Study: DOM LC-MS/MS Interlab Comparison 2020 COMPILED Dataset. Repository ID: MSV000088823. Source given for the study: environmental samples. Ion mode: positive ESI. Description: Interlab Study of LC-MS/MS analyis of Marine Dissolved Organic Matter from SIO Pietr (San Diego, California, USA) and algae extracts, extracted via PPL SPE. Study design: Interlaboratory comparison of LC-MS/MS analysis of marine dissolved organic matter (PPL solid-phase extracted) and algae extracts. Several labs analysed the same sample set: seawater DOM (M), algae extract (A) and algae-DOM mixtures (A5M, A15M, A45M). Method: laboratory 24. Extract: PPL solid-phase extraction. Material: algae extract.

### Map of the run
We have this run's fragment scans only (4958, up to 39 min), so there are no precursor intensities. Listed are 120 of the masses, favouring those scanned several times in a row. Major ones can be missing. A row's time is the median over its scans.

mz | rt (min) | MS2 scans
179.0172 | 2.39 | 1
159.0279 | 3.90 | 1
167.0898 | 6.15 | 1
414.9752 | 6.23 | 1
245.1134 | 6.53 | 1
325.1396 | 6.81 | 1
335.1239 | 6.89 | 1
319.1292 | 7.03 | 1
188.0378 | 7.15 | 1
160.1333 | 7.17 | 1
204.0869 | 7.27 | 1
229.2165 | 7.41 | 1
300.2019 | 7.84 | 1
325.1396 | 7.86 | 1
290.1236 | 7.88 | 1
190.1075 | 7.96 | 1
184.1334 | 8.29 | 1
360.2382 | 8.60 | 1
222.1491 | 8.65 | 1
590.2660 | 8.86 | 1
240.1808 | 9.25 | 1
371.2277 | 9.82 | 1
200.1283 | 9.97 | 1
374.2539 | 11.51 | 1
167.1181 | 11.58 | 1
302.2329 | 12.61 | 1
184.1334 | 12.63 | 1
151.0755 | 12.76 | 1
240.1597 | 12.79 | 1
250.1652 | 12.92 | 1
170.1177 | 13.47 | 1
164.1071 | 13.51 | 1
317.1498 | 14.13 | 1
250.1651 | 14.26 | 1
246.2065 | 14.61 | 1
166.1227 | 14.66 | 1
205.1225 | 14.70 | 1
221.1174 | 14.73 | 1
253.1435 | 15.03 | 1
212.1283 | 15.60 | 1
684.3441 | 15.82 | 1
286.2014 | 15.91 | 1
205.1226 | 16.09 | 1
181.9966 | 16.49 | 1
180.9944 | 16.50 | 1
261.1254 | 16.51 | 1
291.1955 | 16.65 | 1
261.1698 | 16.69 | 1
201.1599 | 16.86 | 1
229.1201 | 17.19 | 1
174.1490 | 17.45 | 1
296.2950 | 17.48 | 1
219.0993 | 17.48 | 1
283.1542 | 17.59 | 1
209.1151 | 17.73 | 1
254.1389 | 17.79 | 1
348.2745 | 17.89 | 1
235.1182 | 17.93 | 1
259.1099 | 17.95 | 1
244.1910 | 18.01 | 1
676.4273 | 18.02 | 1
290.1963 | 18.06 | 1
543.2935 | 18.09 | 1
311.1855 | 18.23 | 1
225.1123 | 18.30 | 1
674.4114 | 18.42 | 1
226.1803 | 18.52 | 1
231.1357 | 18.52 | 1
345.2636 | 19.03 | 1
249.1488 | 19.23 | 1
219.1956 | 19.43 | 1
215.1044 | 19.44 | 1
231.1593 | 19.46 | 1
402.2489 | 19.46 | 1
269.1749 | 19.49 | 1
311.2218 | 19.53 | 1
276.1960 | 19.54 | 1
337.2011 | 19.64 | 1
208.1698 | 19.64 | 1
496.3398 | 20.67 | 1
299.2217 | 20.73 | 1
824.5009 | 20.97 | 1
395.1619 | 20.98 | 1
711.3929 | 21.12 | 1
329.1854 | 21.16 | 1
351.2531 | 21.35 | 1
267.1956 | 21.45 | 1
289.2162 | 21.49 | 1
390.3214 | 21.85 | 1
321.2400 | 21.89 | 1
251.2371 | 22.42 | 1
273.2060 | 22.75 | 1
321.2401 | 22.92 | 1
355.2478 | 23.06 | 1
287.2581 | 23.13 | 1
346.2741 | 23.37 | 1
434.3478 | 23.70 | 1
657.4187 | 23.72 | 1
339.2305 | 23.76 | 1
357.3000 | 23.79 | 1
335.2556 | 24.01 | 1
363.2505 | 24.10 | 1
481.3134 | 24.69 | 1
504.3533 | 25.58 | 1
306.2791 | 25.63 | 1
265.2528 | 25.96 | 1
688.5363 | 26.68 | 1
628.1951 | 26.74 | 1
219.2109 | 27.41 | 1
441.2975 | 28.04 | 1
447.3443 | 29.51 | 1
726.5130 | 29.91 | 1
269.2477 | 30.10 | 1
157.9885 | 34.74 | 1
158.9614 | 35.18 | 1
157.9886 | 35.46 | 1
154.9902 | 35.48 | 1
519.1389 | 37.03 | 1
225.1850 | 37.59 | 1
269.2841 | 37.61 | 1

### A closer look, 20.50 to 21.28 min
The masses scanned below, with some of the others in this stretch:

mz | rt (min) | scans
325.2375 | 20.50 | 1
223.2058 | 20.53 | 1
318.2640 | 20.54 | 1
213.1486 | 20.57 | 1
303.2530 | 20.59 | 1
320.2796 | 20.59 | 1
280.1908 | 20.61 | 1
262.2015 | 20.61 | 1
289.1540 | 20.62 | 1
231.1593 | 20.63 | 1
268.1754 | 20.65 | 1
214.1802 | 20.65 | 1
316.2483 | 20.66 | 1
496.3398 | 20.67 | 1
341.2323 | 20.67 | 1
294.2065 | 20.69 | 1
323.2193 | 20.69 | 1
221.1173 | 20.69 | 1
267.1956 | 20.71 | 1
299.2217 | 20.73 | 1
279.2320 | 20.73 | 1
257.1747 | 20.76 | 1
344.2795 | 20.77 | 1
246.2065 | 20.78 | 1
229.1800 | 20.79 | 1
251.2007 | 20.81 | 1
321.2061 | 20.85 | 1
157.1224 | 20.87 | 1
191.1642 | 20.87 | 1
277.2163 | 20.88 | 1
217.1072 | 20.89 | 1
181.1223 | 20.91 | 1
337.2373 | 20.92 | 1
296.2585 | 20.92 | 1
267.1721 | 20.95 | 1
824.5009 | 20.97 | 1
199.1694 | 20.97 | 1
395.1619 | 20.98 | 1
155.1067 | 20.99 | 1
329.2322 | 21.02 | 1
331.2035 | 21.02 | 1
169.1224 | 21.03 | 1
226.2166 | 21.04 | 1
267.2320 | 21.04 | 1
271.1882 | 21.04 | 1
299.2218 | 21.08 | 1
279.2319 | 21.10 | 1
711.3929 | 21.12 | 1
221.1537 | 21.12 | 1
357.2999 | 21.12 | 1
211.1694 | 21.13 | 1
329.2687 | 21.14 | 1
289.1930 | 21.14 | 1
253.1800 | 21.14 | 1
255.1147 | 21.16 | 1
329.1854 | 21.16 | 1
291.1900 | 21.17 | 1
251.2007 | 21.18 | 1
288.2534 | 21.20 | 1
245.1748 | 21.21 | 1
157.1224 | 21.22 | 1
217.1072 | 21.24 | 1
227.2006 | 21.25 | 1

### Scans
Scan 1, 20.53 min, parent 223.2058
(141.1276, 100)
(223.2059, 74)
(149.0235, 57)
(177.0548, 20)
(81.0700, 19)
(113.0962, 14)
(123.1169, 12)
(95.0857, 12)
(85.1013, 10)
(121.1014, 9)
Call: C15H27O+; most likely C15H26O as [M+H]+. No structure assigned. (p = 0.88).
Annotated peaks: 81.0700 = C6H9+; 85.1013 = C6H13+; 95.0857 = C7H11+; 113.0962 = C7H13O+; 123.1169 = C9H15+; 141.1276 = C9H17O+ (loss of C6H10); 223.2059 = C15H27O+ precursor
Possible structures for C15H26O [M+H]+ (probability): CCCCCCC(=O)C=CC1CCCCC1 (in silico) (0.07); pentadeca-12,14-dien-7-one, C=CC=CCCCCC(=O)CCCCCC (0.04); other (0.89)

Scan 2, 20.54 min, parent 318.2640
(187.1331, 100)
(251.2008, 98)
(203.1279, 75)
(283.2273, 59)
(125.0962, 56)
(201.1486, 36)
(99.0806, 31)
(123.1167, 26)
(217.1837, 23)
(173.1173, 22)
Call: Composition C17H36NO4+; not identified further. (p = 0.99).
Annotated peaks: 99.0806 = C6H11O+; 123.1167 = C9H15+; 125.0962 = C8H13O+; 173.1173 = C9H17O3+; 187.1331 = C10H19O3+; 201.1486 = C11H21O3+; 203.1279 = C10H19O4+; 217.1837 = C15H23N+•; 251.2008 = C16H27O2+; 283.2273 = C17H31O3+ (loss of H2O + NH3)

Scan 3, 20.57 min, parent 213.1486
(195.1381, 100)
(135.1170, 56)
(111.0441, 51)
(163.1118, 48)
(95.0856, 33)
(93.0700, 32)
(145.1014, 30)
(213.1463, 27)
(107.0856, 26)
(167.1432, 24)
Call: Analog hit: 2-((1S)-1-Hydroxypentyl)-4-methoxy-2,3-dihydropyran-6-one | CCCCC(O)C1CC(OC)=CC(=O)O1 | [M+H]+ | delta -1.9793 | +CH2 -O. 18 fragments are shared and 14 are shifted. Formula C12H20O3, [M+H]+. Treat the relationship as a lead only.
Annotated peaks: 93.0700 = C7H9+; 95.0856 = C7H11+; 107.0856 = C8H11+; 111.0441 = C6H7O2+; 135.1170 = C10H15+ (loss of C2H6O3); 145.1014 = C11H13+; 163.1118 = C11H15O+; 167.1432 = C11H19O+ (loss of CH2O2); 195.1381 = C12H19O2+ (loss of H2O); 213.1463 = C12H21O3+ precursor

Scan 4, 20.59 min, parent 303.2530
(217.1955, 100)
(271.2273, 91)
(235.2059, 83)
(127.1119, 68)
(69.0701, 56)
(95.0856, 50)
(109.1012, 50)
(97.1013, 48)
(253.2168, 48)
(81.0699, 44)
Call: C17H35O4+; most likely C17H34O4 as [M+H]+. No structure assigned. (p = 0.95). Class: Fatty Acyls.
Annotated peaks: 69.0701 = C5H9+; 81.0699 = C6H9+; 95.0856 = C7H11+; 97.1013 = C7H13+; 109.1012 = C8H13+; 127.1119 = C8H15O+; 217.1955 = C16H25+; 235.2059 = C16H27O+; 253.2168 = C16H29O2+; 271.2273 = C16H31O3+ (loss of CH4O)
Possible structures for C17H34O4 [M+H]+ (probability): methyl 10,16-dihydroxyhexadecanoate, COC(=O)CCCCCCCCC(O)CCCCCCO (0.28); methyl 9,16-dihydroxyhexadecanoate, COC(=O)CCCCCCCC(O)CCCCCCCO (0.14); methyl 7,16-dihydroxyhexadecanoate, COC(=O)CCCCCC(O)CCCCCCCCCO (0.04); methyl 8,16-dihydroxyhexadecanoate, COC(=O)CCCCCCC(O)CCCCCCCCO (0.03); other (0.51)

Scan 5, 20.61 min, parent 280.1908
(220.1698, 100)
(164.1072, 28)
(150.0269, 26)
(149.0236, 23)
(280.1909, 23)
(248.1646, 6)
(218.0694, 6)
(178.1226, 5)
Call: Ion formula probably C16H26NO3+. (p = 0.80).
Annotated peaks: 149.0236 = C8H5O3+; 164.1072 = C10H14NO+; 178.1226 = C11H16NO+; 220.1698 = C14H22NO+ (loss of C2H4O2); 248.1646 = C15H22NO2+ (loss of CH4O); 280.1909 = C16H26NO3+ precursor

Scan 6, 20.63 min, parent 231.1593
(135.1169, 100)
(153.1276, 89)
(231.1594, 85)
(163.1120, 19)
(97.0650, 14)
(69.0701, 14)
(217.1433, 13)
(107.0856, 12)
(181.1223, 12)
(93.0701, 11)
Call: Composition C12H23O4+; not identified further. (p = 1.00).
Annotated peaks: 69.0701 = C5H9+; 93.0701 = C7H9+; 97.0650 = C6H9O+; 107.0856 = C8H11+; 135.1169 = C10H15+; 153.1276 = C10H17O+ (loss of C2H6O3); 163.1120 = C11H15O+; 181.1223 = C11H17O2+; 217.1433 = C11H21O4+ (loss of CH2); 231.1594 = C12H23O4+ precursor

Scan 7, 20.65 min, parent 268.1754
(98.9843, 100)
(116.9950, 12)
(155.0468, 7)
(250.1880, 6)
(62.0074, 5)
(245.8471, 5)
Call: Tentatively Tributyl phosphate, CCCCOP(=O)(OCCCC)OCCCC (C12H27O4P, [M+H]+). The selected precursor is its M+1 isotope peak. (p = 0.53)

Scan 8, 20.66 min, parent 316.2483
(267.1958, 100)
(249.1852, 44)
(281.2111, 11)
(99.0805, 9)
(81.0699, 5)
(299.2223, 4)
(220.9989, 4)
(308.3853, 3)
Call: Composition C17H34NO4+; not identified further. (p = 1.00).
Annotated peaks: 81.0699 = C6H9+; 99.0805 = C6H11O+; 249.1852 = C16H25O2+; 267.1958 = C16H27O3+; 281.2111 = C17H29O3+ (loss of H2O + NH3); 299.2223 = C17H31O4+ (loss of NH3)

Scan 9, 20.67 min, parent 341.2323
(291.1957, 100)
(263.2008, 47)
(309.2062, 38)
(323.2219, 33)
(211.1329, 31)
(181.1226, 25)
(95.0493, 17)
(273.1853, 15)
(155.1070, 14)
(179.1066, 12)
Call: Composition C19H33O5+; not identified further. (p = 0.97).
Annotated peaks: 95.0493 = C6H7O+; 155.1070 = C9H15O2+; 179.1066 = C11H15O2+; 181.1226 = C11H17O2+; 211.1329 = C12H19O3+; 263.2008 = C17H27O2+ (loss of C2H6O3); 273.1853 = C18H25O2+; 291.1957 = C18H27O3+; 309.2062 = C18H29O4+ (loss of CH4O); 323.2219 = C19H31O4+ (loss of H2O)

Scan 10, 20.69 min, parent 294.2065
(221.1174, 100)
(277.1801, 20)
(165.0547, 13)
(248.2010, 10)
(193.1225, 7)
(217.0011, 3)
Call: Composition C17H28NO3+; not identified further. (p = 1.00).
Annotated peaks: 165.0547 = C9H9O3+; 193.1225 = C12H17O2+; 221.1174 = C13H17O3+ (loss of C4H11N); 248.2010 = C16H26NO+ (loss of CH2O2); 277.1801 = C17H25O3+ (loss of NH3)

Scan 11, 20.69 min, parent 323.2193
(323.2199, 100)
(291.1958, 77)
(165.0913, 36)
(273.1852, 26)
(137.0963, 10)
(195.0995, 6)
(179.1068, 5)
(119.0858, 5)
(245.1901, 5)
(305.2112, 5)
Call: Ion formula probably C17H32NaO4+. Another ion of the same compound would help confirm this.

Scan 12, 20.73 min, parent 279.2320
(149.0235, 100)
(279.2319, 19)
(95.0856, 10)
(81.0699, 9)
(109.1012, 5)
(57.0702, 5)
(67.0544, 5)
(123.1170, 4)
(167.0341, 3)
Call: Composition C18H31O2+; not identified further. Some main peaks are unassigned, so the spectrum may be mixed.

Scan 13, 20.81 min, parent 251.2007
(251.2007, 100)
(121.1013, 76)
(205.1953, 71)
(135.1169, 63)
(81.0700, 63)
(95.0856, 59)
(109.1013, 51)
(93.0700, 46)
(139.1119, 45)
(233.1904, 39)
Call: Composition C16H27O2+; not identified further. (p = 1.00).
Annotated peaks: 81.0700 = C6H9+; 93.0700 = C7H9+; 95.0856 = C7H11+; 109.1013 = C8H13+; 135.1169 = C10H15+; 139.1119 = C9H15O+; 205.1953 = C15H25+ (loss of CH2O2); 233.1904 = C16H25O+ (loss of H2O); 251.2007 = C16H27O2+ precursor

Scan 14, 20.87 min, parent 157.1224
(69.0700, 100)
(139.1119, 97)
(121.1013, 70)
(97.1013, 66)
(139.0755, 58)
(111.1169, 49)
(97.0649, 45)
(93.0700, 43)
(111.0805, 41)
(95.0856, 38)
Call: C9H17O2+; most likely C9H16O2 as [M+H]+. No structure assigned. (p = 0.94). Class: Lactones.
Annotated peaks: 69.0700 = C5H9+ (loss of C4H8O2); 93.0700 = C7H9+; 95.0856 = C7H11+ (loss of C2H6O2); 97.0649 = C6H9O+ (loss of C3H8O); 97.1013 = C7H13+ (loss of C2H4O2); 111.0805 = C7H11O+ (loss of C2H6O); 111.1169 = C8H15+ (loss of CH2O2); 139.1119 = C9H15O+ (loss of H2O)
Possible structures for C9H16O2 [M+H]+ (probability): Hept-trans-2-en-1-yl acetate, CCCCC=CCOC(C)=O (0.03); hex-2-en-1-yl propanoate, CCCC=CCOC(=O)CC (0.03); Delta-nonalactone, CCCCC1CCCC(=O)O1 (0.03); Allyl hexanoate, C=CCOC(=O)CCCCC (0.03); other (0.88)

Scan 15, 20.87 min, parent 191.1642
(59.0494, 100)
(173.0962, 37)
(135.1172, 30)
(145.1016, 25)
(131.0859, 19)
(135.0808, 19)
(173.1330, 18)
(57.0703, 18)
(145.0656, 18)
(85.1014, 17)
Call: C10H23O3+; most likely C10H22O3 as [M+H]+. No structure assigned. (p = 0.93).
Annotated peaks: 57.0703 = C4H9+; 59.0494 = C3H7O+; 85.1014 = C6H13+

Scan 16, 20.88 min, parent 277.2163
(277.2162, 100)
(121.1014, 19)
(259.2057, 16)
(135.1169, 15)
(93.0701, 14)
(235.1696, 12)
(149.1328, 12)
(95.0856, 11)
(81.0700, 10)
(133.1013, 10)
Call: Composition C18H29O2+; not identified further. (p = 1.00). Class: Fatty Acyls.
Annotated peaks: 81.0700 = C6H9+; 93.0701 = C7H9+; 95.0856 = C7H11+; 133.1013 = C10H13+; 135.1169 = C10H15+; 149.1328 = C11H17+; 235.1696 = C15H23O2+ (loss of C3H6); 259.2057 = C18H27O+ (loss of H2O); 277.2162 = C18H29O2+ precursor

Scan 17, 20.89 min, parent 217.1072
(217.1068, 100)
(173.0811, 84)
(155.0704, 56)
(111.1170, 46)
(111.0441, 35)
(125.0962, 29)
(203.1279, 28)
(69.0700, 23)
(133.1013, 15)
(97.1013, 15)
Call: Ion formula probably C10H17O5+. (p = 0.83).
Annotated peaks: 69.0700 = C5H9+; 97.1013 = C7H13+; 111.0441 = C6H7O2+; 111.1170 = C8H15+; 125.0962 = C8H13O+ (loss of C2H4O4); 155.0704 = C8H11O3+ (loss of C2H6O2); 173.0811 = C8H13O4+ (loss of C2H4O); 217.1068 = C10H17O5+ precursor

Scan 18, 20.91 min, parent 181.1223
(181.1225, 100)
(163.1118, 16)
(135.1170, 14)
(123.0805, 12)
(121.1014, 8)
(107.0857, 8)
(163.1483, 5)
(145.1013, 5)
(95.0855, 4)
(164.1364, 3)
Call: Composition C11H17O2+; not identified further. (p = 1.00).
Annotated peaks: 95.0855 = C7H11+ (loss of C4H6O2); 107.0857 = C8H11+ (loss of C3H6O2); 123.0805 = C8H11O+ (loss of C3H6O); 135.1170 = C10H15+ (loss of CH2O2); 145.1013 = C11H13+ (loss of 2 H2O); 163.1118 = C11H15O+ (loss of H2O); 181.1225 = C11H17O2+ precursor

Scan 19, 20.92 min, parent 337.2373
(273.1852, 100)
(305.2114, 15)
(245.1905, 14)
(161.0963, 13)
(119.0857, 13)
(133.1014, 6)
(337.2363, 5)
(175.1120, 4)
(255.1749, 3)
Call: C20H33O4+; most likely C20H32O4 as [M+H]+. No structure assigned. (p = 0.96).
Annotated peaks: 119.0857 = C9H11+; 133.1014 = C10H13+; 161.0963 = C11H13O+; 245.1905 = C17H25O+ (loss of C3H8O3); 273.1852 = C18H25O2+; 305.2114 = C19H29O3+ (loss of CH4O); 337.2363 = C20H33O4+ precursor

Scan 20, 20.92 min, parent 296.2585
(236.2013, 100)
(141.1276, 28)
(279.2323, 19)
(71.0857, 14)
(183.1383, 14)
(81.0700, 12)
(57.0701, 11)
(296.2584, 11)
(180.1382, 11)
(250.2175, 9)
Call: Composition C18H34NO2+; not identified further. (p = 0.98).
Annotated peaks: 57.0701 = C4H9+; 71.0857 = C5H11+; 81.0700 = C6H9+; 141.1276 = C9H17O+; 180.1382 = C11H18NO+; 183.1383 = C11H19O2+; 236.2013 = C15H26NO+ (loss of C3H8O); 250.2175 = C16H28NO+ (loss of C2H6O); 279.2323 = C18H31O2+ (loss of NH3); 296.2584 = C18H34NO2+ precursor

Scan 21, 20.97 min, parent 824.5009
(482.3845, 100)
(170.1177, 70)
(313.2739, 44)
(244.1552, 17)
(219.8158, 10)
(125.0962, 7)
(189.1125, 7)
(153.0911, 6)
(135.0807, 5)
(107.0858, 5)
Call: C40H74NO16+; most likely C40H73NO16 as [M+H]+. No structure assigned. (p = 0.82).
Annotated peaks: 107.0858 = C8H11+; 125.0962 = C8H13O+; 135.0807 = C9H11O+; 153.0911 = C9H13O2+; 170.1177 = C9H16NO2+; 189.1125 = C9H17O4+; 244.1552 = C12H22NO4+; 313.2739 = C19H37O3+; 482.3845 = C28H52NO5+

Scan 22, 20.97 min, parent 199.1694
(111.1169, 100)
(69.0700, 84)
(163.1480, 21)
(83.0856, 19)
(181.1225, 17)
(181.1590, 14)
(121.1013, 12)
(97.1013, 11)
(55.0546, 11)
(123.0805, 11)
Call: Composition C12H23O2+; not identified further. (p = 1.00).
Annotated peaks: 55.0546 = C4H7+; 69.0700 = C5H9+; 83.0856 = C6H11+; 97.1013 = C7H13+; 111.1169 = C8H15+ (loss of C4H8O2); 163.1480 = C12H19+ (loss of 2 H2O); 181.1590 = C12H21O+ (loss of H2O)

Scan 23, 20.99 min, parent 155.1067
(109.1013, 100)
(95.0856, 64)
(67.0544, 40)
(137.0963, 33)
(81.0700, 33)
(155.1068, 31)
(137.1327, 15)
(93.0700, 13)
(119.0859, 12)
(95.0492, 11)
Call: Composition C9H15O2+; not identified further. (p = 1.00).
Annotated peaks: 67.0544 = C5H7+ (loss of C4H8O2); 81.0700 = C6H9+ (loss of C3H6O2); 93.0700 = C7H9+ (loss of C2H6O2); 95.0492 = C6H7O+ (loss of C3H8O); 95.0856 = C7H11+ (loss of C2H4O2); 109.1013 = C8H13+ (loss of CH2O2); 119.0859 = C9H11+ (loss of 2 H2O); 137.0963 = C9H13O+ (loss of H2O); 155.1068 = C9H15O2+ precursor

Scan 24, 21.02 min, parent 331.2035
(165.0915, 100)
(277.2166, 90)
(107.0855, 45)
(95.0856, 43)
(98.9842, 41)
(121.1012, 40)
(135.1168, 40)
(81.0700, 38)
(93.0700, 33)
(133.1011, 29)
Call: Small ions: 165.0915 C10H13O2+, 135.1168 C10H15+, 133.1011 C10H13+, 107.0855 C8H11+, 95.0856 C7H11+, 93.0700 C7H9+, 81.0700 C6H9+. Formula candidates: C18H32ClO3+, score 0.12; C19H32KO2+, score 0.09.

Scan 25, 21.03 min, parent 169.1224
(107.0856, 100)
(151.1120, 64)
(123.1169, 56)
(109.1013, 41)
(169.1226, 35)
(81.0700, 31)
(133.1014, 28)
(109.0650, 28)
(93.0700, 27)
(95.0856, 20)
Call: C10H17O2+; most likely C10H16O2 as [M+H]+. No structure assigned. (p = 0.96).
Annotated peaks: 81.0700 = C6H9+ (loss of C4H8O2); 93.0700 = C7H9+ (loss of C3H8O2); 95.0856 = C7H11+ (loss of C3H6O2); 107.0856 = C8H11+ (loss of C2H6O2); 109.0650 = C7H9O+ (loss of C3H8O); 109.1013 = C8H13+ (loss of C2H4O2); 123.1169 = C9H15+ (loss of CH2O2); 133.1014 = C10H13+ (loss of 2 H2O); 151.1120 = C10H15O+ (loss of H2O); 169.1226 = C10H17O2+ precursor

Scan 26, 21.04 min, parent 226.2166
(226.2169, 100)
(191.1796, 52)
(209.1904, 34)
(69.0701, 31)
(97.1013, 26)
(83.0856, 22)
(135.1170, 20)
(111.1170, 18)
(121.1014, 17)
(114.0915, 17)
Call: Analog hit: FA 18:1 amide | [M+H]+ | delta -56.0626 | -C4H8. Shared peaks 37, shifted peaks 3. So [M+H]+ of C14H27NO. Reads as C4H8 fewer (shorter chain).
Annotated peaks: 69.0701 = C5H9+; 83.0856 = C6H11+; 97.1013 = C7H13+; 111.1170 = C8H15+; 114.0915 = C6H12NO+; 191.1796 = C14H23+ (loss of H2O + NH3); 209.1904 = C14H25O+ (loss of NH3); 226.2169 = C14H28NO+ precursor

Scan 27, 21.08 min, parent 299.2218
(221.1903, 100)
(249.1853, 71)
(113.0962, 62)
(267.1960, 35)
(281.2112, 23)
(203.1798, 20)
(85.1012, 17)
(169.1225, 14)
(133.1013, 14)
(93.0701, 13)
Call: C17H31O4+; most likely C17H30O4 as [M+H]+. No structure assigned. (p = 0.93).
Annotated peaks: 85.1012 = C6H13+; 93.0701 = C7H9+; 113.0962 = C7H13O+; 133.1013 = C10H13+; 169.1225 = C10H17O2+; 203.1798 = C15H23+; 221.1903 = C15H25O+ (loss of C2H6O3); 249.1853 = C16H25O2+; 267.1960 = C16H27O3+ (loss of CH4O); 281.2112 = C17H29O3+ (loss of H2O)

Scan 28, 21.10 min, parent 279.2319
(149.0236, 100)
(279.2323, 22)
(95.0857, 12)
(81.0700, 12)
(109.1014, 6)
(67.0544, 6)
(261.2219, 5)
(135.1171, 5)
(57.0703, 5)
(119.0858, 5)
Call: Composition C18H31O2+; not identified further. Some main peaks are unassigned, so the spectrum may be mixed.

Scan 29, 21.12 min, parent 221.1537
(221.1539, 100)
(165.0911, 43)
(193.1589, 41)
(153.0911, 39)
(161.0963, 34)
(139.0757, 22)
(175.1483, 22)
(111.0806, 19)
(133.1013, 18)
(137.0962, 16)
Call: Composition C14H21O2+; not identified further. (p = 1.00).
Annotated peaks: 111.0806 = C7H11O+; 133.1013 = C10H13+ (loss of C4H8O2); 137.0962 = C9H13O+ (loss of C5H8O); 139.0757 = C8H11O2+ (loss of C6H10); 153.0911 = C9H13O2+ (loss of C5H8); 161.0963 = C11H13O+ (loss of C3H8O); 165.0911 = C10H13O2+ (loss of C4H8); 175.1483 = C13H19+ (loss of CH2O2); 193.1589 = C13H21O+ (loss of CO); 221.1539 = C14H21O2+ precursor

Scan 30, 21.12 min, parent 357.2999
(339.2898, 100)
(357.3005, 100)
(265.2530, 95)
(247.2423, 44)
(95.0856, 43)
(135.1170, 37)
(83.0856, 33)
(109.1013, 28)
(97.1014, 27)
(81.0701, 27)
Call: MG 18:1, C21H40O4, [M+H]+ (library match). (monoacylglycerol).
Annotated peaks: 81.0701 = C6H9+; 83.0856 = C6H11+; 95.0856 = C7H11+; 97.1014 = C7H13+; 109.1013 = C8H13+; 135.1170 = C10H15+; 247.2423 = C18H31+; 265.2530 = C18H33O+ (loss of C3H8O3); 339.2898 = C21H39O3+ (loss of H2O); 357.3005 = C21H41O4+ precursor

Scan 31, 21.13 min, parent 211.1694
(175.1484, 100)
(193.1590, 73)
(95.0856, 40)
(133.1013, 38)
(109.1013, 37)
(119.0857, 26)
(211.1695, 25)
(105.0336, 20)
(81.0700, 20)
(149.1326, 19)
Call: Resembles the [M+H-H2O]+ spectrum of 12-Hydroxy lauric acid (O=C(O)CCCCCCCCCCCO, m/z 199.1693); the precursor differs by +C. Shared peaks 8, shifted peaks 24. That gives C13H23O2+. Treat the relationship as a lead only.
Annotated peaks: 81.0700 = C6H9+; 95.0856 = C7H11+; 109.1013 = C8H13+; 133.1013 = C10H13+; 149.1326 = C11H17+ (loss of C2H6O2); 175.1484 = C13H19+ (loss of 2 H2O); 193.1590 = C13H21O+ (loss of H2O); 211.1695 = C13H23O2+ precursor

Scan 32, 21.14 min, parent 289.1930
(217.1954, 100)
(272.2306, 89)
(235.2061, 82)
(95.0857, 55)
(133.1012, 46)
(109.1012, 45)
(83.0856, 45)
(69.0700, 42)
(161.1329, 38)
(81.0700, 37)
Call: Small ions: 161.1329 C12H17+, 133.1012 C10H13+, 109.1012 C8H13+, 95.0857 C7H11+, 83.0856 C6H11+, 81.0700 C6H9+, 69.0700 C5H9+.

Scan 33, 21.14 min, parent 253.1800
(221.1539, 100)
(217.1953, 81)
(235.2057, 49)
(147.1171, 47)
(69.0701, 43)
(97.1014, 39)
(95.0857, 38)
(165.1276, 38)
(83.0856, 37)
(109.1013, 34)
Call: C15H25O3+; most likely C15H24O3 as [M+H]+. No structure assigned. (p = 0.85).
Annotated peaks: 69.0701 = C5H9+; 83.0856 = C6H11+; 95.0857 = C7H11+; 97.1014 = C7H13+; 109.1013 = C8H13+; 147.1171 = C11H15+; 165.1276 = C11H17O+ (loss of C4H8O2); 221.1539 = C14H21O2+ (loss of CH4O)

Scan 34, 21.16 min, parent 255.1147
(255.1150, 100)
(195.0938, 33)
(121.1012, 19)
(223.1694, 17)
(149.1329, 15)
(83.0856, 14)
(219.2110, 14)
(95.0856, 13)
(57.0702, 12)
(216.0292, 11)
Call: Mass differences fit C2H4O2 to 195.0938. Small ions: 149.1329 C11H17+, 95.0856 C7H11+, 83.0856 C6H11+, 57.0702 C4H9+.

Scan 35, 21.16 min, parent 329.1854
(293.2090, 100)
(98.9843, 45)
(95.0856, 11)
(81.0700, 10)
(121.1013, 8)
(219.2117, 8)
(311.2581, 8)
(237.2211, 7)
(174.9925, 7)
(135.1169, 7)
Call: Mass differences fit HCl to 293.2090. Small ions: 135.1169 C10H15+, 95.0856 C7H11+, 81.0700 C6H9+.

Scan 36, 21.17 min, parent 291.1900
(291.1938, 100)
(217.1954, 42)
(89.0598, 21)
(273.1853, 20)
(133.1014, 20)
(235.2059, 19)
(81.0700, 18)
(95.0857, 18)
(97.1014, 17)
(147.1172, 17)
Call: Small ions: 147.1172 C11H15+, 133.1014 C10H13+, 97.1014 C7H13+, 95.0857 C7H11+, 89.0598 C4H9O2+, 81.0700 C6H9+. Often a marker: 89.0598 (polyethylene glycol unit); isomers are possible.

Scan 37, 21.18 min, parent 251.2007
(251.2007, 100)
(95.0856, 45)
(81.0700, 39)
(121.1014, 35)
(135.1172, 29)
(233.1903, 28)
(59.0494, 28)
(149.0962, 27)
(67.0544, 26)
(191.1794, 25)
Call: Composition C16H27O2+; not identified further. (p = 1.00). Class: Fatty Acyls.
Annotated peaks: 59.0494 = C3H7O+; 67.0544 = C5H7+; 81.0700 = C6H9+; 95.0856 = C7H11+; 135.1172 = C10H15+; 149.0962 = C10H13O+; 191.1794 = C14H23+ (loss of C2H4O2); 233.1903 = C16H25O+ (loss of H2O); 251.2007 = C16H27O2+ precursor

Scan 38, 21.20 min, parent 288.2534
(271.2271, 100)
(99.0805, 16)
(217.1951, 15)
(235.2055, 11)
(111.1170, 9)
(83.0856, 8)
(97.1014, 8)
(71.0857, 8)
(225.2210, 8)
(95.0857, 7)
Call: Composition C16H34NO3+; not identified further. (p = 0.99). Class: Fatty Acyls.
Annotated peaks: 71.0857 = C5H11+; 83.0856 = C6H11+; 95.0857 = C7H11+; 97.1014 = C7H13+; 99.0805 = C6H11O+; 111.1170 = C8H15+; 217.1951 = C16H25+; 225.2210 = C15H29O+ (loss of CH5NO2); 235.2055 = C16H27O+ (loss of 2 H2O + NH3); 271.2271 = C16H31O3+ (loss of NH3)

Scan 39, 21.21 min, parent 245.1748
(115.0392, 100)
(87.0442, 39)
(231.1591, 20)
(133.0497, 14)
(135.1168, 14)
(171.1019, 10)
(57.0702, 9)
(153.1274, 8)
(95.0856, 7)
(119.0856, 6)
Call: C13H25O4+; most likely C13H24O4 as [M+H]+. No structure assigned. (p = 0.94).
Annotated peaks: 57.0702 = C4H9+; 87.0442 = C4H7O2+; 95.0856 = C7H11+; 115.0392 = C5H7O3+; 119.0856 = C9H11+; 133.0497 = C5H9O4+; 135.1168 = C10H15+; 153.1274 = C10H17O+ (loss of C3H8O3); 171.1019 = C9H15O3+ (loss of C4H10O); 231.1591 = C12H23O4+ (loss of CH2)
Possible structures for C13H24O4 [M+H]+ (probability): dibutyl pentanedioate, CCCCOC(=O)CCCC(=O)OCCCC (0.11); bis(2-methylpropyl) pentanedioate, CC(C)COC(=O)CCCC(=O)OCC(C)C (0.09); dibutyl 2-methylbutanedioate, CCCCOC(=O)CC(C)C(=O)OCCCC (0.06); other (0.74)

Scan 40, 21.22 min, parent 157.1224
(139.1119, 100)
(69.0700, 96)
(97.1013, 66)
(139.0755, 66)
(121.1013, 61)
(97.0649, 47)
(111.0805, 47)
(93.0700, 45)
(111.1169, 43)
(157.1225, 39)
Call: C9H17O2+; most likely C9H16O2 as [M+H]+. No structure assigned. (p = 0.93).
Annotated peaks: 69.0700 = C5H9+ (loss of C4H8O2); 93.0700 = C7H9+; 97.0649 = C6H9O+ (loss of C3H8O); 97.1013 = C7H13+ (loss of C2H4O2); 111.0805 = C7H11O+ (loss of C2H6O); 111.1169 = C8H15+ (loss of CH2O2); 139.1119 = C9H15O+ (loss of H2O); 157.1225 = C9H17O2+ precursor
Possible structures for C9H16O2 [M+H]+ (probability): Delta-nonalactone, CCCCC1CCCC(=O)O1 (0.10); Allyl hexanoate, C=CCOC(=O)CCCCC (0.08); Hept-trans-2-en-1-yl acetate, CCCCC=CCOC(C)=O (0.06); 8-ethyloxocan-2-one, CCC1CCCCCC(=O)O1 (0.06); -Nonanolactone, CCCCCC1CCC(=O)O1 (0.05); other (0.65)

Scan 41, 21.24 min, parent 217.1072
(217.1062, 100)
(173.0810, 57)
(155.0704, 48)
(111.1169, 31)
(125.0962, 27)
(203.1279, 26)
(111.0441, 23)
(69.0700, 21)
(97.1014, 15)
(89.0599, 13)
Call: Composition C10H17O5+; not identified further. (p = 0.93).
Annotated peaks: 69.0700 = C5H9+; 89.0599 = C4H9O2+; 97.1014 = C7H13+; 111.0441 = C6H7O2+; 111.1169 = C8H15+; 125.0962 = C8H13O+ (loss of C2H4O4); 155.0704 = C8H11O3+ (loss of C2H6O2); 173.0810 = C8H13O4+ (loss of C2H4O); 217.1062 = C10H17O5+ precursor

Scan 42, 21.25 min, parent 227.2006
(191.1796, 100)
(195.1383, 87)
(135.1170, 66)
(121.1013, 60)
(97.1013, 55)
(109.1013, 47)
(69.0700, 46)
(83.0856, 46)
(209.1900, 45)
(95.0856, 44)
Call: Composition C14H27O2+; not identified further. (p = 1.00).
Annotated peaks: 69.0700 = C5H9+; 83.0856 = C6H11+; 95.0856 = C7H11+; 97.1013 = C7H13+; 109.1013 = C8H13+; 191.1796 = C14H23+ (loss of 2 H2O); 209.1900 = C14H25O+ (loss of H2O)

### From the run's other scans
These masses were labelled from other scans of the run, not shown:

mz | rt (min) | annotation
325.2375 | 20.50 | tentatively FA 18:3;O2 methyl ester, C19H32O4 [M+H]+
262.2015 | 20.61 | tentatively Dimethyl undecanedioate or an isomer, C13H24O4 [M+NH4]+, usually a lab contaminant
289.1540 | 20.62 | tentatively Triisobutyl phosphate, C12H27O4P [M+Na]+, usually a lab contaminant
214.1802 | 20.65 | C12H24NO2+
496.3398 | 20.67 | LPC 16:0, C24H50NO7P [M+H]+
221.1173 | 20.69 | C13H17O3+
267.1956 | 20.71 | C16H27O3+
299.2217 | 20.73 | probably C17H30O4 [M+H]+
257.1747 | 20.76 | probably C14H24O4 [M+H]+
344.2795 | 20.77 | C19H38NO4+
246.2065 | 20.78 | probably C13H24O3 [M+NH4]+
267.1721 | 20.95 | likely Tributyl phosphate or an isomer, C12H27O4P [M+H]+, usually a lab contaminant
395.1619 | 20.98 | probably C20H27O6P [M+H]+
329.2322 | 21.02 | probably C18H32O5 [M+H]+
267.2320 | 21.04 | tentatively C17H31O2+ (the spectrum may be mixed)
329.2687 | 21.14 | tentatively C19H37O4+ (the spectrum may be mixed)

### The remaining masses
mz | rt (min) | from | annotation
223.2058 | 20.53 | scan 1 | probably C15H26O [M+H]+
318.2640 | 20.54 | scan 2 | C17H36NO4+
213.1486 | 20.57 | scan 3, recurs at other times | probably C12H20O3 [M+H]+ (perhaps background, or a peak's tail)
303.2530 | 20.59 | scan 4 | probably C17H34O4 [M+H]+
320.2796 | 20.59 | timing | probably [M+NH4]+ of the molecule that gives 303.2530 (C17H34O4)
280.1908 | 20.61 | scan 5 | tentatively C16H26NO3+
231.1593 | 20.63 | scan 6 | C12H23O4+
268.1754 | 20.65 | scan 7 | perhaps an isotope peak of C12H28O4P+
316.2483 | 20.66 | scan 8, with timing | probably [M+NH4]+ of the molecule that gives 299.2217 (C17H30O4)
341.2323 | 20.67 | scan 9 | C19H33O5+
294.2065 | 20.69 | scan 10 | C17H28NO3+
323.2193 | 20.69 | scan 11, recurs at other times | tentatively C17H32NaO4+ (perhaps background, or a peak's tail)
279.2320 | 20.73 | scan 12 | probably C18H31O2+ (the spectrum may be mixed)
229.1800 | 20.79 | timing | probably [M+H]+ of the molecule that gives 246.2065 (C13H24O3)
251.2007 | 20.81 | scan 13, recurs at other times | C16H27O2+ (perhaps background, or a peak's tail)
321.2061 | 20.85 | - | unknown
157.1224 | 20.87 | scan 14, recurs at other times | probably C9H16O2 [M+H]+ (perhaps background, or a peak's tail)
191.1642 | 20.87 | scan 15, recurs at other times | probably C10H22O3 [M+H]+ (perhaps background, or a peak's tail)
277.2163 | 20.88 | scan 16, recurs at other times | C18H29O2+ (perhaps background, or a peak's tail)
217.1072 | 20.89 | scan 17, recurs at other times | tentatively C10H17O5+ (perhaps background, or a peak's tail)
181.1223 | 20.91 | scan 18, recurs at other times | C11H17O2+ (perhaps background, or a peak's tail)
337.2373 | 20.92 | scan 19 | probably C20H32O4 [M+H]+
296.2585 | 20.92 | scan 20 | C18H34NO2+
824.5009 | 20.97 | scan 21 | probably C40H73NO16 [M+H]+
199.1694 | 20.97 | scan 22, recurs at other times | C12H23O2+ (perhaps background, or a peak's tail)
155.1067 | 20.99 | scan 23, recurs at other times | C9H15O2+ (perhaps background, or a peak's tail)
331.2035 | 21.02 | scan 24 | unknown
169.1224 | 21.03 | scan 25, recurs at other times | probably C10H16O2 [M+H]+ (perhaps background, or a peak's tail)
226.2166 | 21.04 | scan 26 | probably C14H27NO [M+H]+
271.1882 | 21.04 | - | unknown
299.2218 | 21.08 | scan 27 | probably C17H30O4 [M+H]+
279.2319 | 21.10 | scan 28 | probably C18H31O2+ (the spectrum may be mixed)
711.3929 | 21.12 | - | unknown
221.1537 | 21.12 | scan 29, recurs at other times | C14H21O2+ (perhaps background, or a peak's tail)
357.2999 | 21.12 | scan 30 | putatively MG 18:1, C21H40O4 [M+H]+
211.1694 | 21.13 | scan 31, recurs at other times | C13H23O2+ (perhaps background, or a peak's tail)
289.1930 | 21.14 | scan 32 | unknown
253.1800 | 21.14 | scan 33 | probably C15H24O3 [M+H]+
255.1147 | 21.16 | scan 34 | unknown
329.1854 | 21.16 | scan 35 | unknown
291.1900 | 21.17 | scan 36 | unknown
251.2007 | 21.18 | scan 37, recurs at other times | C16H27O2+ (perhaps background, or a peak's tail)
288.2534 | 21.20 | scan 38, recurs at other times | C16H34NO3+ (perhaps background, or a peak's tail)
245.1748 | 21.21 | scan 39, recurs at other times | probably C13H24O4 [M+H]+ (perhaps background, or a peak's tail)
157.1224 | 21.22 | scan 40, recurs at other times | probably C9H16O2 [M+H]+ (perhaps background, or a peak's tail)
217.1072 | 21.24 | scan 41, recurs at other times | C10H17O5+ (perhaps background, or a peak's tail)
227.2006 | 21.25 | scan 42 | C14H27O2+

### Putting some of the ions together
- At 20.59 min, 2 masses probably come from one molecule, C17H34O4: 303.2530 [M+H]+ and 320.2796 [M+NH4]+.
- At 20.73 min, 2 masses probably come from one molecule, C17H30O4: 299.2217 [M+H]+ and 316.2483 [M+NH4]+.
- At 20.78 min, 2 masses probably come from one molecule, C13H24O3: 246.2065 [M+NH4]+ and 229.1800 [M+H]+.